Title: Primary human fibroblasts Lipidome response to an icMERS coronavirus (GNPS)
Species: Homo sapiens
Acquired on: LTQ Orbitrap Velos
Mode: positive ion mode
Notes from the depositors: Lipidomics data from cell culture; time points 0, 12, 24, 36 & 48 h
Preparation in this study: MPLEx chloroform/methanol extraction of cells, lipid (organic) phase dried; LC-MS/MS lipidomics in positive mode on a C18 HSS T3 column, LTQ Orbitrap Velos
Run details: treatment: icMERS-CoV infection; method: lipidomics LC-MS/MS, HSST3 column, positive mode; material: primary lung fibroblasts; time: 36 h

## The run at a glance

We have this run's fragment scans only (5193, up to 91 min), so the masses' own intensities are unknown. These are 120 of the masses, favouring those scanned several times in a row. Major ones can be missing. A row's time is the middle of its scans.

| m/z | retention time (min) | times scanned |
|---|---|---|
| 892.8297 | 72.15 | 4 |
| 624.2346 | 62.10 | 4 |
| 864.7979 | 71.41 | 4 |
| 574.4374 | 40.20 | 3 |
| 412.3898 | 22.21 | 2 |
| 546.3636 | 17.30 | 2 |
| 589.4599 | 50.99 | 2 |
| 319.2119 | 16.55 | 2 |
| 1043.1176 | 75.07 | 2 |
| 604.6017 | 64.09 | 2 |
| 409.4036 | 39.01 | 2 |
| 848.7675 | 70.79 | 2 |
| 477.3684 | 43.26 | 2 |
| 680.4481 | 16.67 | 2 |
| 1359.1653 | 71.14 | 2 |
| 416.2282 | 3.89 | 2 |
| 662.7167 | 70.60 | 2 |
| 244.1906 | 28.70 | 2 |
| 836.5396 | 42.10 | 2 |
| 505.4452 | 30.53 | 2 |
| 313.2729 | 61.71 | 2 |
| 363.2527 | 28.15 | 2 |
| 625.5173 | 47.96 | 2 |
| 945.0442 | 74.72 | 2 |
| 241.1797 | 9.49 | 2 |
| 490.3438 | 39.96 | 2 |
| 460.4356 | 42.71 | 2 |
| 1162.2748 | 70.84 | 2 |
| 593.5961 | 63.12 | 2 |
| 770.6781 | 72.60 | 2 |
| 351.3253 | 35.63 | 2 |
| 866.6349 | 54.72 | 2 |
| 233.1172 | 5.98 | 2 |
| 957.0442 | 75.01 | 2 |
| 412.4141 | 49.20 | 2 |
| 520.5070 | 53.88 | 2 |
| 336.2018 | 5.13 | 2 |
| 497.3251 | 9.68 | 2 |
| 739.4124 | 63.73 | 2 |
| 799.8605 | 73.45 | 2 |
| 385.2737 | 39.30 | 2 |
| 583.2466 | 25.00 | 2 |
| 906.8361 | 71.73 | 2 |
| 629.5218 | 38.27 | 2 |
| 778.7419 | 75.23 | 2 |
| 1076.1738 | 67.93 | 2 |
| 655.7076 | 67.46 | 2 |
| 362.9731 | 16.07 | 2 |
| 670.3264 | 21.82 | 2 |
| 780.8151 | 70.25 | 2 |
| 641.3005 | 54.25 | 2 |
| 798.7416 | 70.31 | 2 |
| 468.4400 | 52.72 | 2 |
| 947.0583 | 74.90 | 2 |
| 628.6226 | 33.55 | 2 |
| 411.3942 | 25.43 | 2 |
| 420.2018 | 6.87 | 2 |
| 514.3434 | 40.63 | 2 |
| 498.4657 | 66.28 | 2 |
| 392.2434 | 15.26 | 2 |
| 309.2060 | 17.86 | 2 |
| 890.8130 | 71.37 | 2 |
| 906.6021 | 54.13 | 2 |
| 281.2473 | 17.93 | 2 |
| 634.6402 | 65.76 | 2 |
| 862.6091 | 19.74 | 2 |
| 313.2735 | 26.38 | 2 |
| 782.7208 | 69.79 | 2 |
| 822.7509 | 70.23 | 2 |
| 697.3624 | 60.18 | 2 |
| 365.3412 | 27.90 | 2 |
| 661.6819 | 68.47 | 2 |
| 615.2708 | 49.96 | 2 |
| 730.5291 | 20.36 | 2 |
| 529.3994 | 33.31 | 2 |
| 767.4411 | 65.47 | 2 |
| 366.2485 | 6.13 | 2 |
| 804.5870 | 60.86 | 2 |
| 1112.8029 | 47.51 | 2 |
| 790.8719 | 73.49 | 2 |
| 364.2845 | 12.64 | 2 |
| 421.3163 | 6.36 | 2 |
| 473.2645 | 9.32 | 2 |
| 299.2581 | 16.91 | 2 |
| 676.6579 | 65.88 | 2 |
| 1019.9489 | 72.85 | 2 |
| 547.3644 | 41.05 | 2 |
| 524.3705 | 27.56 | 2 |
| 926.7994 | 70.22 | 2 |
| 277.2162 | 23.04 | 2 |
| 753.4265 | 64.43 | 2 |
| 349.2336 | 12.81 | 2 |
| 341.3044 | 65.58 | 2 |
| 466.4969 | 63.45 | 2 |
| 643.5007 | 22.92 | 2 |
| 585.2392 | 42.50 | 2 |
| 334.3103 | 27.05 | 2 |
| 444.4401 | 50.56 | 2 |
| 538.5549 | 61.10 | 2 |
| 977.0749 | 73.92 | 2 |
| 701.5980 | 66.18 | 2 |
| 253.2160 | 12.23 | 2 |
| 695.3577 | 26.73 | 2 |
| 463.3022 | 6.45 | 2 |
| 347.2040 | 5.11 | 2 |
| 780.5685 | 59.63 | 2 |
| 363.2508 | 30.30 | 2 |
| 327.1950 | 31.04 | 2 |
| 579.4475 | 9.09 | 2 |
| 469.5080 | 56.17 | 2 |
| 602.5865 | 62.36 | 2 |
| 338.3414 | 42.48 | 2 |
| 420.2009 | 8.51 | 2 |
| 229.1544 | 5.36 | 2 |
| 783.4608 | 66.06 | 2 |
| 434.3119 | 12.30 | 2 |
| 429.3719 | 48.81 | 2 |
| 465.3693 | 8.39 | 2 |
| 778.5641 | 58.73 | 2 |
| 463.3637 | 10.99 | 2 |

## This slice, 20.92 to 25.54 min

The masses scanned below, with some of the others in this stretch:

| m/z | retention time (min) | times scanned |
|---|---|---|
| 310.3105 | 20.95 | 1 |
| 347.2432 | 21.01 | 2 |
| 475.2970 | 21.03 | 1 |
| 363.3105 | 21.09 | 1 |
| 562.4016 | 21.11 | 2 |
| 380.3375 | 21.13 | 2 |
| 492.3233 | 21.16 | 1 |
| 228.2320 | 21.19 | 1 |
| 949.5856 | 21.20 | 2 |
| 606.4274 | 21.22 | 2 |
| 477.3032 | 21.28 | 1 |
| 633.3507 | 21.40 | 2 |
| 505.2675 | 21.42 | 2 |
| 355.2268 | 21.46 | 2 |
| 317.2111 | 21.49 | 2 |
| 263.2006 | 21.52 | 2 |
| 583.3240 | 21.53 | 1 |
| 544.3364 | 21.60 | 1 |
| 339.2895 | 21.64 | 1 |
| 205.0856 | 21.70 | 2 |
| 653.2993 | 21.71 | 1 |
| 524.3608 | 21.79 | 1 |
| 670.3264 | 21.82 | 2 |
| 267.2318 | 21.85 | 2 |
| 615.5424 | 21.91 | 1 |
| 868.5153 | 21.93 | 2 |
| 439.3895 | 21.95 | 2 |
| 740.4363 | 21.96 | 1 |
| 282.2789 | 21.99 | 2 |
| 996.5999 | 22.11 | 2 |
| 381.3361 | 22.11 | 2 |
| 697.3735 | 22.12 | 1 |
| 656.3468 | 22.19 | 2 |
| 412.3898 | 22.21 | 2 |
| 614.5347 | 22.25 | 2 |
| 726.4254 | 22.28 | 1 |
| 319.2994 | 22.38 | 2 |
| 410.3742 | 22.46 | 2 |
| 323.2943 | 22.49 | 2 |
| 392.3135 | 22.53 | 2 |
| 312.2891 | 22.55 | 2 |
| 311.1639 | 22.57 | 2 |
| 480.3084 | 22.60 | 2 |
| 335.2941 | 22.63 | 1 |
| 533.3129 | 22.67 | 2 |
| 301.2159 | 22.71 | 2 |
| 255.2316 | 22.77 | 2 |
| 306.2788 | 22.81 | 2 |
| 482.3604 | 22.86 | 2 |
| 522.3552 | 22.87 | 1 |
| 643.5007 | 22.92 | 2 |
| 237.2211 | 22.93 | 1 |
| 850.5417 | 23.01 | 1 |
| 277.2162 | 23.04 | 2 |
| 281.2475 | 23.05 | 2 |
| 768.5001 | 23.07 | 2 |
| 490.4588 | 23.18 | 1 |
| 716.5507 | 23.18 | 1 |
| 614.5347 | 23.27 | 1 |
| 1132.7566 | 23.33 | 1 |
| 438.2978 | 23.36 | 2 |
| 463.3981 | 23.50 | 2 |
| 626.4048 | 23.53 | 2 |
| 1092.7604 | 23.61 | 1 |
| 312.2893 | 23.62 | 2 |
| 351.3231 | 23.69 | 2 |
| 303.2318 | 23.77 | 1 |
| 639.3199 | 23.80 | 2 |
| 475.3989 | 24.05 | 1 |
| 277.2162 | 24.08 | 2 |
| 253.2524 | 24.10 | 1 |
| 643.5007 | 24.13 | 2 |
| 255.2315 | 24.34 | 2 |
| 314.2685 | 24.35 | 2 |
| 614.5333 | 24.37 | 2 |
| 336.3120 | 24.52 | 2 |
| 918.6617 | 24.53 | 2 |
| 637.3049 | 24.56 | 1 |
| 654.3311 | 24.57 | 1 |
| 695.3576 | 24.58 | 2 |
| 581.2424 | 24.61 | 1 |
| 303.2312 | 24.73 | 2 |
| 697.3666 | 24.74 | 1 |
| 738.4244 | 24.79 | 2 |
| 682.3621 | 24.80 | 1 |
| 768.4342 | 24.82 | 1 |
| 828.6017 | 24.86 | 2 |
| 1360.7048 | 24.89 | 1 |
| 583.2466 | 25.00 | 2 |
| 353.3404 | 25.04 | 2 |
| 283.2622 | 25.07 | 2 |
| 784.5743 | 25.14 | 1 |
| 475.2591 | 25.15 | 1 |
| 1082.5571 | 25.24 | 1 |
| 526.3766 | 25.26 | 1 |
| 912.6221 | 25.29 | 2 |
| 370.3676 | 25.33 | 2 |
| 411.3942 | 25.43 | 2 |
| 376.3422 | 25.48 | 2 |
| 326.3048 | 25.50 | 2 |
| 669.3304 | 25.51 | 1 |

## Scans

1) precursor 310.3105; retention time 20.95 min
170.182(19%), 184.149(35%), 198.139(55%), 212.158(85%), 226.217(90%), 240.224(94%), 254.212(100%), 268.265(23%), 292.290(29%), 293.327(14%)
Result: Losses from the precursor: C3H6 to 268.265.

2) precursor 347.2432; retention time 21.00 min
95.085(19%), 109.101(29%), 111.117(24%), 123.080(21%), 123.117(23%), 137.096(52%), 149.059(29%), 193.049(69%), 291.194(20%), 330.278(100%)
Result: Fragments with one fitting formula: 123.117 C9H15+, 111.117 C8H15+, 109.101 C8H13+, 95.085 C7H11+.

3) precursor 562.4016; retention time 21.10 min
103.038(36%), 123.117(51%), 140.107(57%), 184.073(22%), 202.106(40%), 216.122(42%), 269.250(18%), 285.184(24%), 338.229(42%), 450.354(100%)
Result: Fragments with one fitting formula: 123.117 C9H15+, 103.038 C4H7O3+.

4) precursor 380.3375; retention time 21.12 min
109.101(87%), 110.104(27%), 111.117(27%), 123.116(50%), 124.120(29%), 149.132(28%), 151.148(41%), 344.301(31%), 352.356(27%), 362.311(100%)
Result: Fragments with one fitting formula: 151.148 C11H19+, 149.132 C11H17+, 123.116 C9H15+, 111.117 C8H15+, 109.101 C8H13+.

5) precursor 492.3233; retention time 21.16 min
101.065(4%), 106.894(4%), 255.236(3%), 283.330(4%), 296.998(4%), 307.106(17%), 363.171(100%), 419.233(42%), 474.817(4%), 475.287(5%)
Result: C28H47NO4P+; most likely C28H43O4P as [M+NH4]+. No structure assigned.
Chance of each structure for C28H43O4P [M+NH4]+:
  bis(2,4-ditert-butylphenyl) hydrogen phosphate, CC(C)(C)c1ccc(OP(=O)(O)Oc2ccc(C(C)(C)C)cc2C(C)(C)C)c(C(C)(C)C)c1: 0.44
  other: 0.56
Peak formulas, by exact mass:
  m/z 363.171 C20H28O4P+
  m/z 419.233 C24H36O4P+ (loss of C4H11N)

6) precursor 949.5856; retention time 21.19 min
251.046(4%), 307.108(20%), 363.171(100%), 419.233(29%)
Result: Tentative composition C56H87O8P2+.

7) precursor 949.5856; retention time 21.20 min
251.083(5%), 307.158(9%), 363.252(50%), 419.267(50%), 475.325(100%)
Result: Tentative composition C56H87O8P2+. This scan alone may not settle the call.
Chance of each structure for C28H43O4P [2M+H]+:
  bis(2,4-ditert-butylphenyl) hydrogen phosphate, CC(C)(C)c1ccc(OP(=O)(O)Oc2ccc(C(C)(C)C)cc2C(C)(C)C)c(C(C)(C)C)c1: 0.29
  bis(2,6-ditert-butylphenyl) hydrogen phosphate, CC(C)(C)c1cccc(C(C)(C)C)c1OP(=O)(O)Oc1c(C(C)(C)C)cccc1C(C)(C)C: 0.03
  other: 0.68
Peak formulas, by exact mass:
  m/z 307.158 C14H29O3P2+
  m/z 363.252 C22H35O4+

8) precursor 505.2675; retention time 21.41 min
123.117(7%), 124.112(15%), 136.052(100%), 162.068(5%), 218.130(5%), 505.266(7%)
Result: Fragments with one fitting formula: 124.112 C8H14N+, 123.117 C9H15+.

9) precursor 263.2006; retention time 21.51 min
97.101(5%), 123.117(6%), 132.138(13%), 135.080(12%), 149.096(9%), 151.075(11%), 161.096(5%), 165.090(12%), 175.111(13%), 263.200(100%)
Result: C17H27O2+; most likely C17H26O2 as [M+H]+. No structure assigned.
Peak formulas, by exact mass:
  m/z 97.101 C7H13+
  m/z 123.117 C9H15+
  m/z 135.080 C9H11O+
  m/z 149.096 C10H13O+
  m/z 151.075 C9H11O2+
  m/z 161.096 C11H13O+
  m/z 165.090 C10H13O2+ (loss of C7H14)
  m/z 175.111 C12H15O+ (loss of C5H12O)
  m/z 263.200 precursor

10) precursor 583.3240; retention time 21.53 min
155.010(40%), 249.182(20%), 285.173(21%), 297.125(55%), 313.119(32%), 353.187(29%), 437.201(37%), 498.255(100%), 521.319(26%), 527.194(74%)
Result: Tentative composition C32H48NaO8+.
Peak formulas, by exact mass:
  m/z 249.182 C14H26NaO2+
  m/z 498.255 C27H39NaO7+•
  m/z 521.319 C31H46NaO5+ (loss of CH2O3)

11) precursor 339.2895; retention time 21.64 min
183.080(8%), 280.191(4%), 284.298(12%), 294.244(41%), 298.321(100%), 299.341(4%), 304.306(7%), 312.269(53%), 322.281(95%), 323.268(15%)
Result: Tentative composition C21H39O3+. This scan alone may not settle the call. Much of the strong signal is not assigned to this ion.

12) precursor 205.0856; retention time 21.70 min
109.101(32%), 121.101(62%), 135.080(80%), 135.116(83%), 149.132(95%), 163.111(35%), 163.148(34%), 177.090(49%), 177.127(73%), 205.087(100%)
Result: Ion formula C12H13O3+; adduct and structure open.

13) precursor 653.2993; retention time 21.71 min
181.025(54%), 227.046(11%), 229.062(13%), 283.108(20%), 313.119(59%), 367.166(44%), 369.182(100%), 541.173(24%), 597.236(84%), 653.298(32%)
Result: Tentative composition C33H51O9P2+.
Peak formulas, by exact mass:
  m/z 181.025 C5H10O5P+
  m/z 227.046 C10H12O4P+
  m/z 229.062 C10H14O4P+
  m/z 283.108 C14H20O4P+
  m/z 369.182 C19H30O5P+
  m/z 541.173 C25H35O9P2+
  m/z 597.236 C29H43O9P2+ (loss of C4H8)
  m/z 653.298 precursor

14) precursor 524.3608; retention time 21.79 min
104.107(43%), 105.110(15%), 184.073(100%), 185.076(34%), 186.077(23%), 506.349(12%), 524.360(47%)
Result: Ion formula C26H53NO7P+; adduct and structure open. The selected precursor is its M+2 isotope peak.

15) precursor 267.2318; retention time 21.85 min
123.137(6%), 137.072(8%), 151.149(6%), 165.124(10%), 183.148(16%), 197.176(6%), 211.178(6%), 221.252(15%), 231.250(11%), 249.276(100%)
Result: Ion formula C17H31O2+; adduct and structure open. This scan alone may not settle the call. Much of the strong signal is not assigned to this ion.

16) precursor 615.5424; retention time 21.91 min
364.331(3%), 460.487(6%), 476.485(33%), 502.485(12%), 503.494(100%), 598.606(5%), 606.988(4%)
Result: Tentative formulas, best first: C39H71N2O3+ 0.18.

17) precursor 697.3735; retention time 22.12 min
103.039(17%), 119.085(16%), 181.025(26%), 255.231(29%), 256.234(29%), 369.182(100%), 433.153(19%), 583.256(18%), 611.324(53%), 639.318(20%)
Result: Fragments with one fitting formula: 119.085 C9H11+, 103.039 C4H7O3+.

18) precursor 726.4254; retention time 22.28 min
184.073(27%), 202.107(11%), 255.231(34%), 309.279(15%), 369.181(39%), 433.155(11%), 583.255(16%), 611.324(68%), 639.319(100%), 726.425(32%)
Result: Tentative formulas, best first: C38H66NO8P2+ 0.10.

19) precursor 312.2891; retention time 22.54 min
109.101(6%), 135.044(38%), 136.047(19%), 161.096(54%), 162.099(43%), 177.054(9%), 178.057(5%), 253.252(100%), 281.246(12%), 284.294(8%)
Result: Ion formula C19H38NO2+; adduct and structure open.

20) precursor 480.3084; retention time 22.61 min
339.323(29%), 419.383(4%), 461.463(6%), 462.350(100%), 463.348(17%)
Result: Ion formula C23H47NO7P+; adduct and structure open. This scan alone may not settle the call. Much of the strong signal is not assigned to this ion.

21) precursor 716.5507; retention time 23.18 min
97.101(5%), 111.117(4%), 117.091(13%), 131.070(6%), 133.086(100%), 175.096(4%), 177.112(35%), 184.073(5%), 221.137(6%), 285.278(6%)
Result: Tentatively CCCCCCCCCCCCCCOCCOCCOCCOCCOCCOCCOCCOCCOCCOCCOCCO or a related isomer (C36H74O12, [M+NH4]+).
Chance of each structure for C36H74O12 [M+NH4]+:
  CCCCCCCCCCCCCCOCCOCCOCCOCCOCCOCCOCCOCCOCCOCCOCCO: 0.32
  other: 0.68
Peak formulas, by exact mass:
  m/z 97.101 C7H13+
  m/z 117.091 C6H13O2+
  m/z 131.070 C6H11O3+
  m/z 133.086 C6H13O3+
  m/z 177.112 C8H17O4+
  m/z 221.137 C10H21O5+
  m/z 285.278 C18H37O2+

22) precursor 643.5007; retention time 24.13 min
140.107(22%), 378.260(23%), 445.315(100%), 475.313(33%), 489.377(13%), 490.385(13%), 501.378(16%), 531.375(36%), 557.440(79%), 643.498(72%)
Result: Tentative formulas, best first: C39H67N2O5+ 0.26.

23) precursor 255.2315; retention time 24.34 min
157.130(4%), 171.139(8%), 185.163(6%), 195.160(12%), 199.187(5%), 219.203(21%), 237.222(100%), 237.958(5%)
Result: C16H31O2+; most likely C16H30O2 as [M+H]+. No structure assigned.
Peak formulas, by exact mass:
  m/z 171.139 C10H19O2+ (loss of C6H12)
  m/z 237.222 C16H29O+ (loss of H2O)

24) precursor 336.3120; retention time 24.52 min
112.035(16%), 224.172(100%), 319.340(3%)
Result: Ion formula C19H38N5+; adduct and structure open. This scan alone may not settle the call. Much of the strong signal is not assigned to this ion.

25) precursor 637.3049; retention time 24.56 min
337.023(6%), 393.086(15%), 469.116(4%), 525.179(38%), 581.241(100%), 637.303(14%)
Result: Tentative composition C33H51O8P2+. Another ion of the same compound would help confirm this.
Peak formulas, by exact mass:
  m/z 393.086 C15H23O8P2+
  m/z 469.116 C21H27O8P2+
  m/z 525.179 C25H35O8P2+
  m/z 581.241 C29H43O8P2+ (loss of C4H8)
  m/z 637.303 precursor

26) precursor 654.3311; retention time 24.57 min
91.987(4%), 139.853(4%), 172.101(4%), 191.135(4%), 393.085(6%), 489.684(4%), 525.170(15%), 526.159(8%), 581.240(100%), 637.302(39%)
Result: Tentative composition C33H54NO8P2+.
Chance of each structure for C33H50O8P2 [M+NH4]+:
  CC(C)(C)c1ccc(OP2(=O)OCC3(CO2)COP(=O)(Oc2ccc(C(C)(C)C)cc2C(C)(C)C)OC3)c(C(C)(C)C)c1: 0.17
  other: 0.83
Peak formulas, by exact mass:
  m/z 393.085 C15H23O8P2+
  m/z 581.240 C29H43O8P2+ (loss of C4H11N)
  m/z 637.302 C33H51O8P2+ (loss of NH3)

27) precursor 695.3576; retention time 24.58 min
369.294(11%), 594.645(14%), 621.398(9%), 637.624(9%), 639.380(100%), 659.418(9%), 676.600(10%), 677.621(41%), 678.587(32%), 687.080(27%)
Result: Tentative composition C35H57N2O8P2+. Another ion of the same compound would help confirm this.

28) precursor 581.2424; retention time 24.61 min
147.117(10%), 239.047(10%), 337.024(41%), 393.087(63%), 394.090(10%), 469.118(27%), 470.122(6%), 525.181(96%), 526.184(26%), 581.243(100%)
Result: Losses from the precursor: C4H8 to 525.181. Fragments with one fitting formula: 147.117 C11H15+.

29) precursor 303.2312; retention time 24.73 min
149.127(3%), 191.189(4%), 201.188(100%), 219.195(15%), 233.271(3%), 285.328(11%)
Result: Ion formula C20H31O2+; adduct and structure open. This scan alone may not settle the call. Much of the strong signal is not assigned to this ion.

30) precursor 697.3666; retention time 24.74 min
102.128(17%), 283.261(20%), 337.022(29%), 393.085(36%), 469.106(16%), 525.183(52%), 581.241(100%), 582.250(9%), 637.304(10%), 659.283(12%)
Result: Fragments with one fitting formula: 102.128 C6H16N+.

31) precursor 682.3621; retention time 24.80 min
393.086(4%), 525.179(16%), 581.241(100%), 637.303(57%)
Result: Losses from the precursor: C2H7N to 637.303. Tentative formulas, best first: C31H56NO15+ 0.36.

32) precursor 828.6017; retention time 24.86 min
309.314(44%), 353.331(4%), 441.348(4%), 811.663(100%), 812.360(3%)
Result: Ion formula C42H86NO14+; adduct and structure open. This scan alone may not settle the call. Much of the strong signal is not assigned to this ion.

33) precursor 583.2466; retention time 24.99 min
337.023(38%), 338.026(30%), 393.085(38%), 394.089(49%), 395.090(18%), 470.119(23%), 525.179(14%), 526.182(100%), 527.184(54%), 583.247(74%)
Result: Losses from the precursor: C4H8 to 527.184.

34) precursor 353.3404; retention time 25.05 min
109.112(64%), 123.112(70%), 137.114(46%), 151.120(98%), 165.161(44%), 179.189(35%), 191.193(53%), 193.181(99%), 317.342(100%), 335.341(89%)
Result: Ion formula C23H45O2+; adduct and structure open. This scan alone may not settle the call. Much of the strong signal is not assigned to this ion.

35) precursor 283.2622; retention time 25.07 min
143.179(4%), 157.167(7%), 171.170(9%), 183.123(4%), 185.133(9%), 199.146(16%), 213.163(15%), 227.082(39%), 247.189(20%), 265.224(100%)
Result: Ion formula C18H35O2+; adduct and structure open. This scan alone may not settle the call. Much of the strong signal is not assigned to this ion.

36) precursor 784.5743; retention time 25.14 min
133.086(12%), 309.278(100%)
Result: C40H82NO13+; most likely C40H78O13 as [M+NH4]+. No structure assigned.
Chance of each structure for C40H78O13 [M+NH4]+:
  CCCCCCCCC=CCCCCCCCC(=O)OCCOCCOCCOCCOCCOCCOCCOCCOCCOCCOCCO (in silico): 0.18
  other: 0.82
Peak formulas, by exact mass:
  m/z 133.086 C6H13O3+
  m/z 309.278 C20H37O2+

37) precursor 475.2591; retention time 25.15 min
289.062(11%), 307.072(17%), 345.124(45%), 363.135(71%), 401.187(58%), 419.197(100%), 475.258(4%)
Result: Losses from the precursor: C4H8 to 419.197. Tentative formulas, best first: C27H40O5P+ 0.45; C29H35N2O4+ 0.33.

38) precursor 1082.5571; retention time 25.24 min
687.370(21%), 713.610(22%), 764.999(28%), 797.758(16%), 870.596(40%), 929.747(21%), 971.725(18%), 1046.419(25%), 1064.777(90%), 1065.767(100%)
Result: Tentative composition C51H86NO23+. The selected precursor is its M+2 isotope peak.

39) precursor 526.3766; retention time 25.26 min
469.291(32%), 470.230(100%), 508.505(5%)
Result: Tentative composition C26H55NO7P+. The selected precursor is its M+2 isotope peak.

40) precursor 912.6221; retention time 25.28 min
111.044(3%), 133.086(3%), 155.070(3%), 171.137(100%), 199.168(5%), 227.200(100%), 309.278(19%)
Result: Tentative composition C46H90NO16+.
Peak formulas, by exact mass:
  m/z 171.137 C10H19O2+
  m/z 199.168 C12H23O2+
  m/z 227.200 C14H27O2+
  m/z 309.278 C20H37O2+

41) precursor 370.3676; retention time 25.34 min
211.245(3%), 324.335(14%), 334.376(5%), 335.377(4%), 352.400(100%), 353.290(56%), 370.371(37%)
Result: Ion formula C23H48NO2+; adduct and structure open. This scan alone may not settle the call. Much of the strong signal is not assigned to this ion.

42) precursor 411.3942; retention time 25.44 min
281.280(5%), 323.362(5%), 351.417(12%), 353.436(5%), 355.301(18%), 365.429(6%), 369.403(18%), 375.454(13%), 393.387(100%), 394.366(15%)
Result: Tentative composition C25H51N2O2+.

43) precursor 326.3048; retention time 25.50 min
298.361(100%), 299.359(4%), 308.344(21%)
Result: Ion formula C20H40NO2+; adduct and structure open. Much of the strong signal is not assigned to this ion.

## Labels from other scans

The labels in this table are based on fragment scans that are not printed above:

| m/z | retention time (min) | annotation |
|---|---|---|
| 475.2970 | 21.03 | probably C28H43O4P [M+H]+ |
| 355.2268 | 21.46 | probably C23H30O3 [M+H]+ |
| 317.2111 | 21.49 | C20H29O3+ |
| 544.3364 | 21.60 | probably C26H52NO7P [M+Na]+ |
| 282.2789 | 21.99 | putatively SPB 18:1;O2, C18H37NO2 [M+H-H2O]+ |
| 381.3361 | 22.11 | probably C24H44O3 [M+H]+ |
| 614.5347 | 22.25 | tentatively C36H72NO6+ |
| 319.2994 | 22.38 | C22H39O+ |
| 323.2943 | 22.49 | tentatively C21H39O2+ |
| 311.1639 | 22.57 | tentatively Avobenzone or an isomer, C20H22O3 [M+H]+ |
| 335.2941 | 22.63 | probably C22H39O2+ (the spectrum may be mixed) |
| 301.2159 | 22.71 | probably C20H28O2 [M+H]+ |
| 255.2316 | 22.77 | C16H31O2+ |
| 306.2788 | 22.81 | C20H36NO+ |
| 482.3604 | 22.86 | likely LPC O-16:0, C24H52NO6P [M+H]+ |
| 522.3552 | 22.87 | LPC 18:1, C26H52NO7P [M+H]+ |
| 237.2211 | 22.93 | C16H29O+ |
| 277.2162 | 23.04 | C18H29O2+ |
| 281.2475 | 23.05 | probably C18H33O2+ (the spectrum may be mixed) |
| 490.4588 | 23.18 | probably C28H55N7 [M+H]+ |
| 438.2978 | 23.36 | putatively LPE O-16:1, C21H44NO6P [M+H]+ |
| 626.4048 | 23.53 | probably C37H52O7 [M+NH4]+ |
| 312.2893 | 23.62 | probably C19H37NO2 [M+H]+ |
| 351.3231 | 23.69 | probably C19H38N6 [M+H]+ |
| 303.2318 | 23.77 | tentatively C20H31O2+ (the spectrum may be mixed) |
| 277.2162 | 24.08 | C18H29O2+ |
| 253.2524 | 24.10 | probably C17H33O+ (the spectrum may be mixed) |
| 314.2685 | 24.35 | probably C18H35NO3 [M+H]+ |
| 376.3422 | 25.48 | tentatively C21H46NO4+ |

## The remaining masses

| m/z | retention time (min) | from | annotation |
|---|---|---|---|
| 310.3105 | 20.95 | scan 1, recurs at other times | unassigned (perhaps background, or a peak's tail) |
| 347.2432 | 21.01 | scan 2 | unassigned |
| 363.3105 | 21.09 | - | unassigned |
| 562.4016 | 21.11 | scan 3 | unassigned |
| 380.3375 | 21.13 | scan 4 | unassigned |
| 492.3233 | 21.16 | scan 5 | probably C28H43O4P [M+NH4]+ |
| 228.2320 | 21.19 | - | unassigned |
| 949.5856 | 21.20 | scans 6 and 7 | tentatively C56H87O8P2+ |
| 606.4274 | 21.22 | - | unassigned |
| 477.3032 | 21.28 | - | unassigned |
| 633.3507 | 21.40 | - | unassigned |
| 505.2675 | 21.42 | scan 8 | unassigned |
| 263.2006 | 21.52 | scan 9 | probably C17H26O2 [M+H]+ |
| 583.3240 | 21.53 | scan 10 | tentatively C32H48NaO8+ |
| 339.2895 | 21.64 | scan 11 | tentatively C21H39O3+ (the spectrum may be mixed) |
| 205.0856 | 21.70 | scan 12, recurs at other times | probably C12H13O3+ (perhaps background, or a peak's tail) |
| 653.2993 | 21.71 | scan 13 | tentatively C33H51O9P2+ |
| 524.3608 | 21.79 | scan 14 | perhaps an isotope peak of C26H53NO7P+ |
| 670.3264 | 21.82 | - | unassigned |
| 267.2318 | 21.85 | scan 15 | probably C17H31O2+ (the spectrum may be mixed) |
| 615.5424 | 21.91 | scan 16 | unassigned |
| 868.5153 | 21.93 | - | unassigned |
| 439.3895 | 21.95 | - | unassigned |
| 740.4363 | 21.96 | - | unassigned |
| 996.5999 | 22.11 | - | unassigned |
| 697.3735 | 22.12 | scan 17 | unassigned |
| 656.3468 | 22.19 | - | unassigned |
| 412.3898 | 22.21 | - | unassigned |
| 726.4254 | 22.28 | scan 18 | unassigned |
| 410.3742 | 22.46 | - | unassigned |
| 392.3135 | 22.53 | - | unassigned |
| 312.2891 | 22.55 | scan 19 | probably C19H38NO2+ |
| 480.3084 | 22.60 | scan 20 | probably C23H47NO7P+ (the spectrum may be mixed) |
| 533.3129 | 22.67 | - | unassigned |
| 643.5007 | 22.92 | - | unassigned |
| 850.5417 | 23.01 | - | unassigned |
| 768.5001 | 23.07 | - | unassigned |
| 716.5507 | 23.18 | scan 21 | tentatively CCCCCCCCCCCCCCOCCOCCOCCOCCOCCOCCOCCOCCOCCOCCOCCO or an isomer, C36H74O12 [M+NH4]+, usually a lab contaminant |
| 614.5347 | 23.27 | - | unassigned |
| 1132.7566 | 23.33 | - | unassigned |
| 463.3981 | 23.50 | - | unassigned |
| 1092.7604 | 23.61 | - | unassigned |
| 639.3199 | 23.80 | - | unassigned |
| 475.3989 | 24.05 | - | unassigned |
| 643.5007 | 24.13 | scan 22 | unassigned |
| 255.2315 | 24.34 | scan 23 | probably C16H30O2 [M+H]+ |
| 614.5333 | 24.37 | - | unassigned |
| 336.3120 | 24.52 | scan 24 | probably C19H38N5+ (the spectrum may be mixed) |
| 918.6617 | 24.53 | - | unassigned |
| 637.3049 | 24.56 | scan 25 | tentatively C33H51O8P2+ |
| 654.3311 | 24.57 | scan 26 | tentatively C33H54NO8P2+ |
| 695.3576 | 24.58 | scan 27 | tentatively C35H57N2O8P2+ |
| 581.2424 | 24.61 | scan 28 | unassigned |
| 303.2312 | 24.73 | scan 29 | probably C20H31O2+ (the spectrum may be mixed) |
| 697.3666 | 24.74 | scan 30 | unassigned |
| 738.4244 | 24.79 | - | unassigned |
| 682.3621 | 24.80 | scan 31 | unassigned |
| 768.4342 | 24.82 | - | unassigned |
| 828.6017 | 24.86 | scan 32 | probably C42H86NO14+ (the spectrum may be mixed) |
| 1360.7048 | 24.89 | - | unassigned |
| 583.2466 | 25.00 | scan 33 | unassigned |
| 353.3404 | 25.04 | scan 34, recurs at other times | probably C23H45O2+ (the spectrum may be mixed) (perhaps background, or a peak's tail) |
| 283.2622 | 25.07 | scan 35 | probably C18H35O2+ (the spectrum may be mixed) |
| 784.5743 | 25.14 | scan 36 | probably C40H78O13 [M+NH4]+ |
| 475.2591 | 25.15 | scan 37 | unassigned |
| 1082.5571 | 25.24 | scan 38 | perhaps an isotope peak of C51H86NO23+ |
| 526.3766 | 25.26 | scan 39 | perhaps an isotope peak of C26H55NO7P+ |
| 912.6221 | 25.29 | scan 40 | tentatively C46H90NO16+ |
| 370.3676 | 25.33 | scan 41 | probably C23H48NO2+ (the spectrum may be mixed) |
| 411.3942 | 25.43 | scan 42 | tentatively C25H51N2O2+ |
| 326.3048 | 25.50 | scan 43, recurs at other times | probably C20H40NO2+ (the spectrum may be mixed) (perhaps background, or a peak's tail) |
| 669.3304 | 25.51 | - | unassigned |